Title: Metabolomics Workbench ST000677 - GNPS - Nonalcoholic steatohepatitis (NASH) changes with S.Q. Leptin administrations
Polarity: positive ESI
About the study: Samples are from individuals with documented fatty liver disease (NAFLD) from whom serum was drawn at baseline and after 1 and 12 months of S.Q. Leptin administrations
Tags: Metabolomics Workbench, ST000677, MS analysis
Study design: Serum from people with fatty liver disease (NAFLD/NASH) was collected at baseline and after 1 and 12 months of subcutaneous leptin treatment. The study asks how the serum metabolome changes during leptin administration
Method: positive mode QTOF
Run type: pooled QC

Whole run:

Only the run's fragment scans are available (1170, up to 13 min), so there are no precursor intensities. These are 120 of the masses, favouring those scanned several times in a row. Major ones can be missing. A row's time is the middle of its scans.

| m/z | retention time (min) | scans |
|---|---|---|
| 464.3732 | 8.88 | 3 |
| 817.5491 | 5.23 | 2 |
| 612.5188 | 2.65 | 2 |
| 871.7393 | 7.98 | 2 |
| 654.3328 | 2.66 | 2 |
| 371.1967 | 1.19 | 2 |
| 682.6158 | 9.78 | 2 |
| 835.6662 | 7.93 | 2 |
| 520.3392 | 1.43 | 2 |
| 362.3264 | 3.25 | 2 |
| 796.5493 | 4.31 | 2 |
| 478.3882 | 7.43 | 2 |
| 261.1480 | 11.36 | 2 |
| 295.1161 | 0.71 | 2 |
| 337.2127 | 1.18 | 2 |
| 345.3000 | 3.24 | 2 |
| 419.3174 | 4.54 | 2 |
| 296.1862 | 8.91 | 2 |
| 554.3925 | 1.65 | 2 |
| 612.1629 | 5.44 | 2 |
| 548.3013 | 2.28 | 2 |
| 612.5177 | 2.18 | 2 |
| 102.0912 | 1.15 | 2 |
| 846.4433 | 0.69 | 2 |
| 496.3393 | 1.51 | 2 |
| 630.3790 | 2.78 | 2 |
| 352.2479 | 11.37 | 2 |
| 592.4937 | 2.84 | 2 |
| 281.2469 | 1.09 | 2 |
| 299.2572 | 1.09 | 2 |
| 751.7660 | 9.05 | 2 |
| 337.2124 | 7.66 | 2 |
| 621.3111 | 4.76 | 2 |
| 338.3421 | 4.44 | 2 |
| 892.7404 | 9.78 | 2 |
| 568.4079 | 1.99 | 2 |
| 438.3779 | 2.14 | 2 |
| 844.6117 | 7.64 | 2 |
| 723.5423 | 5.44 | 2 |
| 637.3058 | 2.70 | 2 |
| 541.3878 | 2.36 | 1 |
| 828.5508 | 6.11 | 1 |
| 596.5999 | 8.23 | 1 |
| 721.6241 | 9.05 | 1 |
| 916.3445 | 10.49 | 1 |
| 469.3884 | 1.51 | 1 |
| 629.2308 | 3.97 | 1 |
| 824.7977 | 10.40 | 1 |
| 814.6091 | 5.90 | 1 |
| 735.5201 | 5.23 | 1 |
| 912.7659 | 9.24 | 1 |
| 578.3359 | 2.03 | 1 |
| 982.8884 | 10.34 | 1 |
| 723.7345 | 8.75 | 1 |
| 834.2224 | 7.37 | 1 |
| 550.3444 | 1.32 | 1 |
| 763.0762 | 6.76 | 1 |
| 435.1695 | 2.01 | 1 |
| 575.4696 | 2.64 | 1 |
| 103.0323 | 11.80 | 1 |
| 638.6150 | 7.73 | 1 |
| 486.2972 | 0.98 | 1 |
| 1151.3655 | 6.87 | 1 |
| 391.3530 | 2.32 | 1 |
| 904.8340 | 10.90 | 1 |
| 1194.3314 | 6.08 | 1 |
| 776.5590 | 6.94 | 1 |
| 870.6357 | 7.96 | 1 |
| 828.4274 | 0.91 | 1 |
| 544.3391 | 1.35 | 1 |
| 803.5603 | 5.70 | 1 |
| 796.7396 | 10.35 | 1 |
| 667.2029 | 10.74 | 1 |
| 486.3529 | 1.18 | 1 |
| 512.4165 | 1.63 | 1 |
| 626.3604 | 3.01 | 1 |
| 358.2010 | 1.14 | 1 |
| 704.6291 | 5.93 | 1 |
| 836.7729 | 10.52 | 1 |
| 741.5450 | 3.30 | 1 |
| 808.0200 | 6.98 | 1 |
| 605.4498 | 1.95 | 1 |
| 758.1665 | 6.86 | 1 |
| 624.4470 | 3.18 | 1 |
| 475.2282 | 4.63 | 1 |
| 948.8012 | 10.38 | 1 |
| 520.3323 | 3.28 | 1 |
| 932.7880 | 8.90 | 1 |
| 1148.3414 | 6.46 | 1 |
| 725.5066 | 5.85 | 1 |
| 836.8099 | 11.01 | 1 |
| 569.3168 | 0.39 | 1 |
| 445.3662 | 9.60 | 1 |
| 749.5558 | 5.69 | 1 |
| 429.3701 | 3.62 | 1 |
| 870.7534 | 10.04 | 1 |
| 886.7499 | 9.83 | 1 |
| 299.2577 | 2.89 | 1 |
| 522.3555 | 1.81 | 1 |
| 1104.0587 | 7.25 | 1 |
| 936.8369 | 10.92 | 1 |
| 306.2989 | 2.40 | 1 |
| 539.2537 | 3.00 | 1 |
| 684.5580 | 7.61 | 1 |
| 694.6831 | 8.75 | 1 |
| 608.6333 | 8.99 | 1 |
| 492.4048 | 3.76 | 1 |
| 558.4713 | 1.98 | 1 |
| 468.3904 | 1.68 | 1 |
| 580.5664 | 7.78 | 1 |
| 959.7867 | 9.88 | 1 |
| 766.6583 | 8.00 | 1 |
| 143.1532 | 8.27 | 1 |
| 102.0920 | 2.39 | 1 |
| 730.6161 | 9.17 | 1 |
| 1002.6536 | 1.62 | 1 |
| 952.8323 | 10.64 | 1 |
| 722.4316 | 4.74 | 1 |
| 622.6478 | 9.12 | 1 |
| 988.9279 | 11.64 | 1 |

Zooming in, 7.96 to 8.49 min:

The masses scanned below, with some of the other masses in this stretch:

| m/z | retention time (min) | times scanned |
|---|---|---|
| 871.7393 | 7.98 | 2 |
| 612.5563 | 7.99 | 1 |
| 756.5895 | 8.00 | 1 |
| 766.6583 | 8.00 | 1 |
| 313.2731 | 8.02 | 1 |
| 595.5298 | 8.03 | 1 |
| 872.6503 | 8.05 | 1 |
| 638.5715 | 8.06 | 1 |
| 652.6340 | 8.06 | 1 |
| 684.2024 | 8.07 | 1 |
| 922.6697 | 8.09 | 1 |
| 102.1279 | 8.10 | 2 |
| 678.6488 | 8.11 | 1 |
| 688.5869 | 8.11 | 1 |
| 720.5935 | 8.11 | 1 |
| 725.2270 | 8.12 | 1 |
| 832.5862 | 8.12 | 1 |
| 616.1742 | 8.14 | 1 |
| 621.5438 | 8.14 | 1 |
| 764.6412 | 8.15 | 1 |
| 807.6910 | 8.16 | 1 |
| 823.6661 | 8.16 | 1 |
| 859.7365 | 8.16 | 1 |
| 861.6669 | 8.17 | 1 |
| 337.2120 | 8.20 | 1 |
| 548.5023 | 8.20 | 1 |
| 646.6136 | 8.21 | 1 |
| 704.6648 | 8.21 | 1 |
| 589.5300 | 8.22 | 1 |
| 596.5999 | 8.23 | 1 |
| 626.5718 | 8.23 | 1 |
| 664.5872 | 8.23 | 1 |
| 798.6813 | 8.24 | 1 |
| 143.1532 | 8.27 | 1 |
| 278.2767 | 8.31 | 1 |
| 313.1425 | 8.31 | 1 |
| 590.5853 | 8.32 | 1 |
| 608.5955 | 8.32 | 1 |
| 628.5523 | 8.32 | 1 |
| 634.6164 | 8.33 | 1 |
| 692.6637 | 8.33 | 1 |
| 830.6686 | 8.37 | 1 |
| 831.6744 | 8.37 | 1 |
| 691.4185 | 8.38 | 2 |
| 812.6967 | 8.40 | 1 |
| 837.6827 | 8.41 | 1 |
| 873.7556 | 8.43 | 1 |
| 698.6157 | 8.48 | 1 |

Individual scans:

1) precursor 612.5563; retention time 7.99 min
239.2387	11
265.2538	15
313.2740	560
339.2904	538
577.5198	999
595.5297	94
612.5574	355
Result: Lipid: DG 16:0_18:1 (C37H70O5, [M+NH4]+).
Peaks:
  m/z 313.2740 C19H37O3+
  m/z 339.2904 C21H39O3+
  m/z 577.5198 C37H69O4+ (loss of H2O + NH3)
  m/z 595.5297 C37H71O5+ (loss of NH3)
  m/z 612.5574 C37H74NO5+ precursor

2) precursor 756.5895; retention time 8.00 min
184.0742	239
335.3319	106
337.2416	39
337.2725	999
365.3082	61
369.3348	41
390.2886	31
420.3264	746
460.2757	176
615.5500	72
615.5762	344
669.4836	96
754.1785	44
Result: The ion is C43H83NO7P+. Confidence 1.00. Likely class: Glycerophospholipids.
Peaks:
  m/z 184.0742 C5H15NO4P+
  m/z 335.3319 C23H43O+
  m/z 337.2725 C21H37O3+
  m/z 369.3348 C23H45O3+
  m/z 669.4836 C38H70O7P+ (loss of C5H13N)

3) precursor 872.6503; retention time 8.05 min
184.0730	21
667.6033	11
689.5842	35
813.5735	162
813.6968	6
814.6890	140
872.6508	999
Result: Lipid PC O-42:5 (C50H92NO7P, [M+Na]+); chains and positions are not fixed. Confidence 0.96.
Peaks:
  m/z 813.5735 C47H83NaO7P+ (loss of C3H9N)
  m/z 872.6508 C50H92NNaO7P+ precursor

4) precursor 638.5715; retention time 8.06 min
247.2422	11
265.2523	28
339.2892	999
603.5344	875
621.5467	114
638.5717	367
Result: Level 3: DG 18:1_18:1 | C39H72O5 | [M+NH4]+.
Peaks:
  m/z 339.2892 C21H39O3+
  m/z 603.5344 C39H71O4+ (loss of H2O + NH3)
  m/z 621.5467 C39H73O5+ (loss of NH3)
  m/z 638.5717 C39H76NO5+ precursor

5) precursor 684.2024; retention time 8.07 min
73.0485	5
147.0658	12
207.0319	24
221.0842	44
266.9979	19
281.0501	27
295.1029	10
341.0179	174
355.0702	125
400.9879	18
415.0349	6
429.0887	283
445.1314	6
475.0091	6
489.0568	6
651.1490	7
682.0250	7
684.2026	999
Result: Reads as siloxane background ion. Confidence 0.95.

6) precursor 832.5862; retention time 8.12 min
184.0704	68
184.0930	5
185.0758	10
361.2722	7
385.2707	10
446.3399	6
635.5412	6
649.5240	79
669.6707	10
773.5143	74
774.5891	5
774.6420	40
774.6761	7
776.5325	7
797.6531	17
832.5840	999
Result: The ion is C46H84NNaO8P+.

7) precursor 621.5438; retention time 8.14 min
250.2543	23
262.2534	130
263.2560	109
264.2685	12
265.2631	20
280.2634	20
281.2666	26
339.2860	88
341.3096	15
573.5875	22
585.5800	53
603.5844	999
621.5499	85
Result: Best ion formula, uncertain: C39H73O5+. Some main peaks are unassigned, so the spectrum may be mixed.

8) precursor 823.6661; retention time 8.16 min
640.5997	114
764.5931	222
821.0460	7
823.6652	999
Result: Ion C46H93N2NaO6P+, likely [M+Na]+ of C46H93N2O6P; structure open. Confidence 0.99. Likely class: Sphingolipids.
Peaks:
  m/z 764.5931 C43H84NNaO6P+ (loss of C3H9N)
  m/z 823.6652 C46H93N2NaO6P+ precursor

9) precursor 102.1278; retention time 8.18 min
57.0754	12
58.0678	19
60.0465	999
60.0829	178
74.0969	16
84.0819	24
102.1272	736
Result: Best ion formula, uncertain: C6H16N+. Some main peaks are unassigned, so the spectrum may be mixed.

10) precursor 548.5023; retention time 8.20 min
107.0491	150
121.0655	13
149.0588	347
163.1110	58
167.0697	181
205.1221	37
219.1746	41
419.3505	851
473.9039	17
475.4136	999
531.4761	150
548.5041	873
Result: [M+NH4]+ of C35H62O3; probably Irganox 1076, CCCCCCCCCCCCCCCCCCOC(=O)CCc1cc(C(C)(C)C)c(O)c(C(C)(C)C)c1 or a near isomer. Confidence 0.77. Likely class: Fatty Acyls.
Peaks:
  m/z 107.0491 C7H7O+
  m/z 149.0588 C9H9O2+
  m/z 163.1110 C11H15O+
  m/z 167.0697 C9H11O3+
  m/z 219.1746 C15H23O+
  m/z 419.3505 C27H47O3+
  m/z 475.4136 C31H55O3+ (loss of C4H11N)
  m/z 531.4761 C35H63O3+ (loss of NH3)
  m/z 548.5041 C35H66NO3+ precursor

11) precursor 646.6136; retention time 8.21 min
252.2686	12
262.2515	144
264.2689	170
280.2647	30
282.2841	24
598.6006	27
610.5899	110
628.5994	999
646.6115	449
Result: The ion is C42H80NO3+. Confidence 0.99. Likely class: Sphingolipids.
Peaks:
  m/z 262.2515 C18H32N+
  m/z 264.2689 C18H34N+
  m/z 610.5899 C42H76NO+ (loss of 2 H2O)
  m/z 628.5994 C42H78NO2+ (loss of H2O)
  m/z 646.6115 C42H80NO3+ precursor

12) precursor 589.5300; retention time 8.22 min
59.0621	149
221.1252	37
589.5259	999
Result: The ion is C37H69N2O3+. This ion alone may not settle the call.

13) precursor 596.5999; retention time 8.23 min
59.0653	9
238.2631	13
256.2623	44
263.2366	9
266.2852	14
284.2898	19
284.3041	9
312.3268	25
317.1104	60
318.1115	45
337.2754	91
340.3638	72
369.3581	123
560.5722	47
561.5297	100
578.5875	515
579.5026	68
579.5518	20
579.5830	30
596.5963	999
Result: Ion C38H78NO3+, likely [M+H]+ of C38H77NO3; structure open. Confidence 0.85. Likely class: Sphingolipids.
Peaks:
  m/z 256.2623 C16H34NO+
  m/z 312.3268 C20H42NO+
  m/z 578.5875 C38H76NO2+ (loss of H2O)
  m/z 596.5963 C38H78NO3+ precursor

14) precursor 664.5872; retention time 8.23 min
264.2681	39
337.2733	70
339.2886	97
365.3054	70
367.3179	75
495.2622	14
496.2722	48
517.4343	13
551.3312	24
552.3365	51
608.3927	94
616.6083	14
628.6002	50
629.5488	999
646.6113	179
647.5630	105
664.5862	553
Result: Best ion formula, uncertain: C41H78NO5+.
Peaks:
  m/z 337.2733 C21H37O3+
  m/z 339.2886 C21H39O3+
  m/z 365.3054 C23H41O3+
  m/z 629.5488 C41H73O4+ (loss of H2O + NH3)
  m/z 647.5630 C41H75O5+ (loss of NH3)
  m/z 664.5862 C41H78NO5+ precursor

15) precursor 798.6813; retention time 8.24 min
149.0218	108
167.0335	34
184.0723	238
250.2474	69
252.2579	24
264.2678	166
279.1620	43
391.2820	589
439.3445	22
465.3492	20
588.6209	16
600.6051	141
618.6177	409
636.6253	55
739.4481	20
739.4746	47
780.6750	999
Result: Ion C47H92NO8+, likely [M+H]+ of C47H91NO8; structure open. Confidence 0.94.
Peaks:
  m/z 264.2678 C18H34N+
  m/z 391.2820 C24H39O4+
  m/z 600.6051 C41H78NO+
  m/z 618.6177 C41H80NO2+
  m/z 636.6253 C41H82NO3+
  m/z 780.6750 C47H90NO7+ (loss of H2O)

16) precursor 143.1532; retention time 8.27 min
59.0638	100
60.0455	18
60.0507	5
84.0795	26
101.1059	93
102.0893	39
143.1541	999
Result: Precursor loses C3H6 to 101.1059, C3H9N to 84.0795.

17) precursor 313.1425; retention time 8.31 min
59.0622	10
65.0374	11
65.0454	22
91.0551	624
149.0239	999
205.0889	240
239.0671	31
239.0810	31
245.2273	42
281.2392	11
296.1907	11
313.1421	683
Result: [M+H]+ of C19H20O4; probably Benzyl butyl phthalate, CCCCOC(=O)c1ccccc1C(=O)OCc1ccccc1 or a near isomer. Confidence 0.81. Likely class: Benzene and substituted derivatives.
Peaks:
  m/z 91.0551 C7H7+
  m/z 149.0239 C8H5O3+
  m/z 313.1421 C19H21O4+ precursor
Chance of each structure for C19H20O4 [M+H]+:
  0.45 Benzyl butyl phthalate, CCCCOC(=O)c1ccccc1C(=O)OCc1ccccc1
  0.55 something else

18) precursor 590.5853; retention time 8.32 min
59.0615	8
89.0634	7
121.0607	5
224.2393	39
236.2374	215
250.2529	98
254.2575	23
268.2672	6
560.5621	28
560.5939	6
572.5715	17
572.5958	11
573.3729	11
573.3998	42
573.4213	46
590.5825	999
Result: A weak lead: Cer 39:1;O2, C39H77NO3, [M+H-H2O]+. Confidence 0.64.
Peaks:
  m/z 236.2374 C16H30N+
  m/z 250.2529 C17H32N+
  m/z 590.5825 C39H76NO2+ precursor

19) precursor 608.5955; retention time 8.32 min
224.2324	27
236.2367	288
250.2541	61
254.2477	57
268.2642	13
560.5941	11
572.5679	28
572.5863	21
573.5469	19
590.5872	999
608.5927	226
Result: Appears at about the same time as scan 18, and the two masses fit one molecule, C39H77NO3, as [M+H-H2O]+ there and [M+H]+ here. A weak lead: Cer 39:1;O2, C39H77NO3, [M+H]+. Confidence 0.62.
Peaks:
  m/z 236.2367 C16H30N+
  m/z 250.2541 C17H32N+
  m/z 254.2477 C16H32NO+
  m/z 590.5872 C39H76NO2+ (loss of H2O)
  m/z 608.5927 C39H78NO3+ precursor

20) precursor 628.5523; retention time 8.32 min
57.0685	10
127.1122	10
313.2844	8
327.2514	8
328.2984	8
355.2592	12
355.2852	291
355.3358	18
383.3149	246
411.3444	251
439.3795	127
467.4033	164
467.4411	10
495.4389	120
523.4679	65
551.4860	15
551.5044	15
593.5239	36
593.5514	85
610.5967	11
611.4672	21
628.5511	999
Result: Lipid: TG 34:0 (C37H70O6, [M+NH4]+). Only the total of carbons and double bonds is known.
Peaks:
  m/z 355.2852 C21H39O4+
  m/z 383.3149 C23H43O4+
  m/z 411.3444 C25H47O4+
  m/z 439.3795 C27H51O4+
  m/z 495.4389 C31H59O4+
  m/z 551.5044 C35H67O4+ (loss of C2H7NO2)
  m/z 628.5511 C37H74NO6+ precursor

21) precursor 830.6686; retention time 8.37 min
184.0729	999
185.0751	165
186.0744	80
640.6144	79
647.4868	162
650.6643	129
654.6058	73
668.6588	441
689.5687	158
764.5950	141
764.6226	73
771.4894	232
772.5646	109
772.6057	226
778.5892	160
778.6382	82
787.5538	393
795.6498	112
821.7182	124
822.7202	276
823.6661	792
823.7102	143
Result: Fragments are those of a phosphatidylcholine. Mass fits PC 39:1, C47H92NO8P, as [M+H]+.
Peaks:
  m/z 184.0729 C5H15NO4P+
  m/z 764.5950 C45H83NO6P+
  m/z 795.6498 C47H90NO6P+•

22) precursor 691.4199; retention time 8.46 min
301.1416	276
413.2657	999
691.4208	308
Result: Best ion formula, uncertain: C40H60NaO8+. A better scan would help confirm this. Confidence 0.83.
Peaks:
  m/z 413.2657 C24H38NaO4+
  m/z 691.4208 C40H60NaO8+ precursor

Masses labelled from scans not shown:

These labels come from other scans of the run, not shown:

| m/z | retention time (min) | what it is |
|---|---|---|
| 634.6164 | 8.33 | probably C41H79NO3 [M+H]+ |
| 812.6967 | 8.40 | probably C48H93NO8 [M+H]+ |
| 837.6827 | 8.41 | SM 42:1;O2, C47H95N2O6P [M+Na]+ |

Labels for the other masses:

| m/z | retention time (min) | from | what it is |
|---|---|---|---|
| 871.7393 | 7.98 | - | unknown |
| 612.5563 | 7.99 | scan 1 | DG 16:0_18:1, C37H70O5 [M+NH4]+ |
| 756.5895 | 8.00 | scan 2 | C43H83NO7P+ |
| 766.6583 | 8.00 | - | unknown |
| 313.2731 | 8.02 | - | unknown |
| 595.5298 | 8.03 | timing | probably [M+H]+ of the molecule that gives 612.5563 (DG 16:0_18:1) |
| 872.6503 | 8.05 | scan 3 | PC O-42:5, C50H92NO7P [M+Na]+ |
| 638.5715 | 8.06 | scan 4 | DG 18:1_18:1, C39H72O5 [M+NH4]+ |
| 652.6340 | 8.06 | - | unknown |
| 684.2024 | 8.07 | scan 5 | probably a siloxane background ion |
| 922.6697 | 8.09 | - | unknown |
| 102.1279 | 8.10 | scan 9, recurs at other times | tentatively C6H16N+ (the spectrum may be mixed) (perhaps background, or a peak's tail) |
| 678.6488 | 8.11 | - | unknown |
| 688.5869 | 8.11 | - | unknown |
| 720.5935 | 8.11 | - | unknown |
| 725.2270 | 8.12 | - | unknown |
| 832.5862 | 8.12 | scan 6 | probably C46H84NNaO8P+ |
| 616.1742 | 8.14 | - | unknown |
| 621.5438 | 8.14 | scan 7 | tentatively C39H73O5+ (the spectrum may be mixed) |
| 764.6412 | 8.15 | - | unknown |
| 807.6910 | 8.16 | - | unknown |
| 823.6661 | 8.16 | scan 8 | probably C46H93N2O6P [M+Na]+ |
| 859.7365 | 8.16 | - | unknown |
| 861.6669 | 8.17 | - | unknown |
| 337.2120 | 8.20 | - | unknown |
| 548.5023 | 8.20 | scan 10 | likely Irganox 1076 or an isomer, C35H62O3 [M+NH4]+, usually a lab contaminant |
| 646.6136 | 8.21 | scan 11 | C42H80NO3+ |
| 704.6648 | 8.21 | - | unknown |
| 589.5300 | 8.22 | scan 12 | probably C37H69N2O3+ |
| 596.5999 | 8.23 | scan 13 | probably C38H77NO3 [M+H]+ |
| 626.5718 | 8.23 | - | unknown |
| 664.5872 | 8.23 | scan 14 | tentatively C41H78NO5+ |
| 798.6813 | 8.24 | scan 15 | probably C47H91NO8 [M+H]+ |
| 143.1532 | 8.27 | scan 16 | unknown |
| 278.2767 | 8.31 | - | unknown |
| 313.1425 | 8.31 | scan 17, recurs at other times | likely Benzyl butyl phthalate or an isomer, C19H20O4 [M+H]+, usually a lab contaminant (perhaps background, or a peak's tail) |
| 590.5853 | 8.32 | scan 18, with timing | probably [M+H-H2O]+ of the molecule that gives 608.5955 (tentatively Cer 39:1;O2) |
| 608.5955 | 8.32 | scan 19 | tentatively Cer 39:1;O2, C39H77NO3 [M+H]+ |
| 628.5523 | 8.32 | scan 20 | TG 34:0, C37H70O6 [M+NH4]+ |
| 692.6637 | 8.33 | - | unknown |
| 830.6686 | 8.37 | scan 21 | PC 39:1, C47H92NO8P [M+H]+ |
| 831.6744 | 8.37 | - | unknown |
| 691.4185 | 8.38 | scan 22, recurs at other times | tentatively C40H60NaO8+ (perhaps background, or a peak's tail) |
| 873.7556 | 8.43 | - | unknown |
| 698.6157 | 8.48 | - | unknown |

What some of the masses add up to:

- At 7.99 min, 2 masses probably come from one molecule, DG 16:0_18:1 (C37H70O5): 612.5563 [M+NH4]+ and 595.5298 [M+H]+.
- At 8.32 min, 2 masses probably come from one molecule, tentatively Cer 39:1;O2 (C39H77NO3): 608.5955 [M+H]+ and 590.5853 [M+H-H2O]+.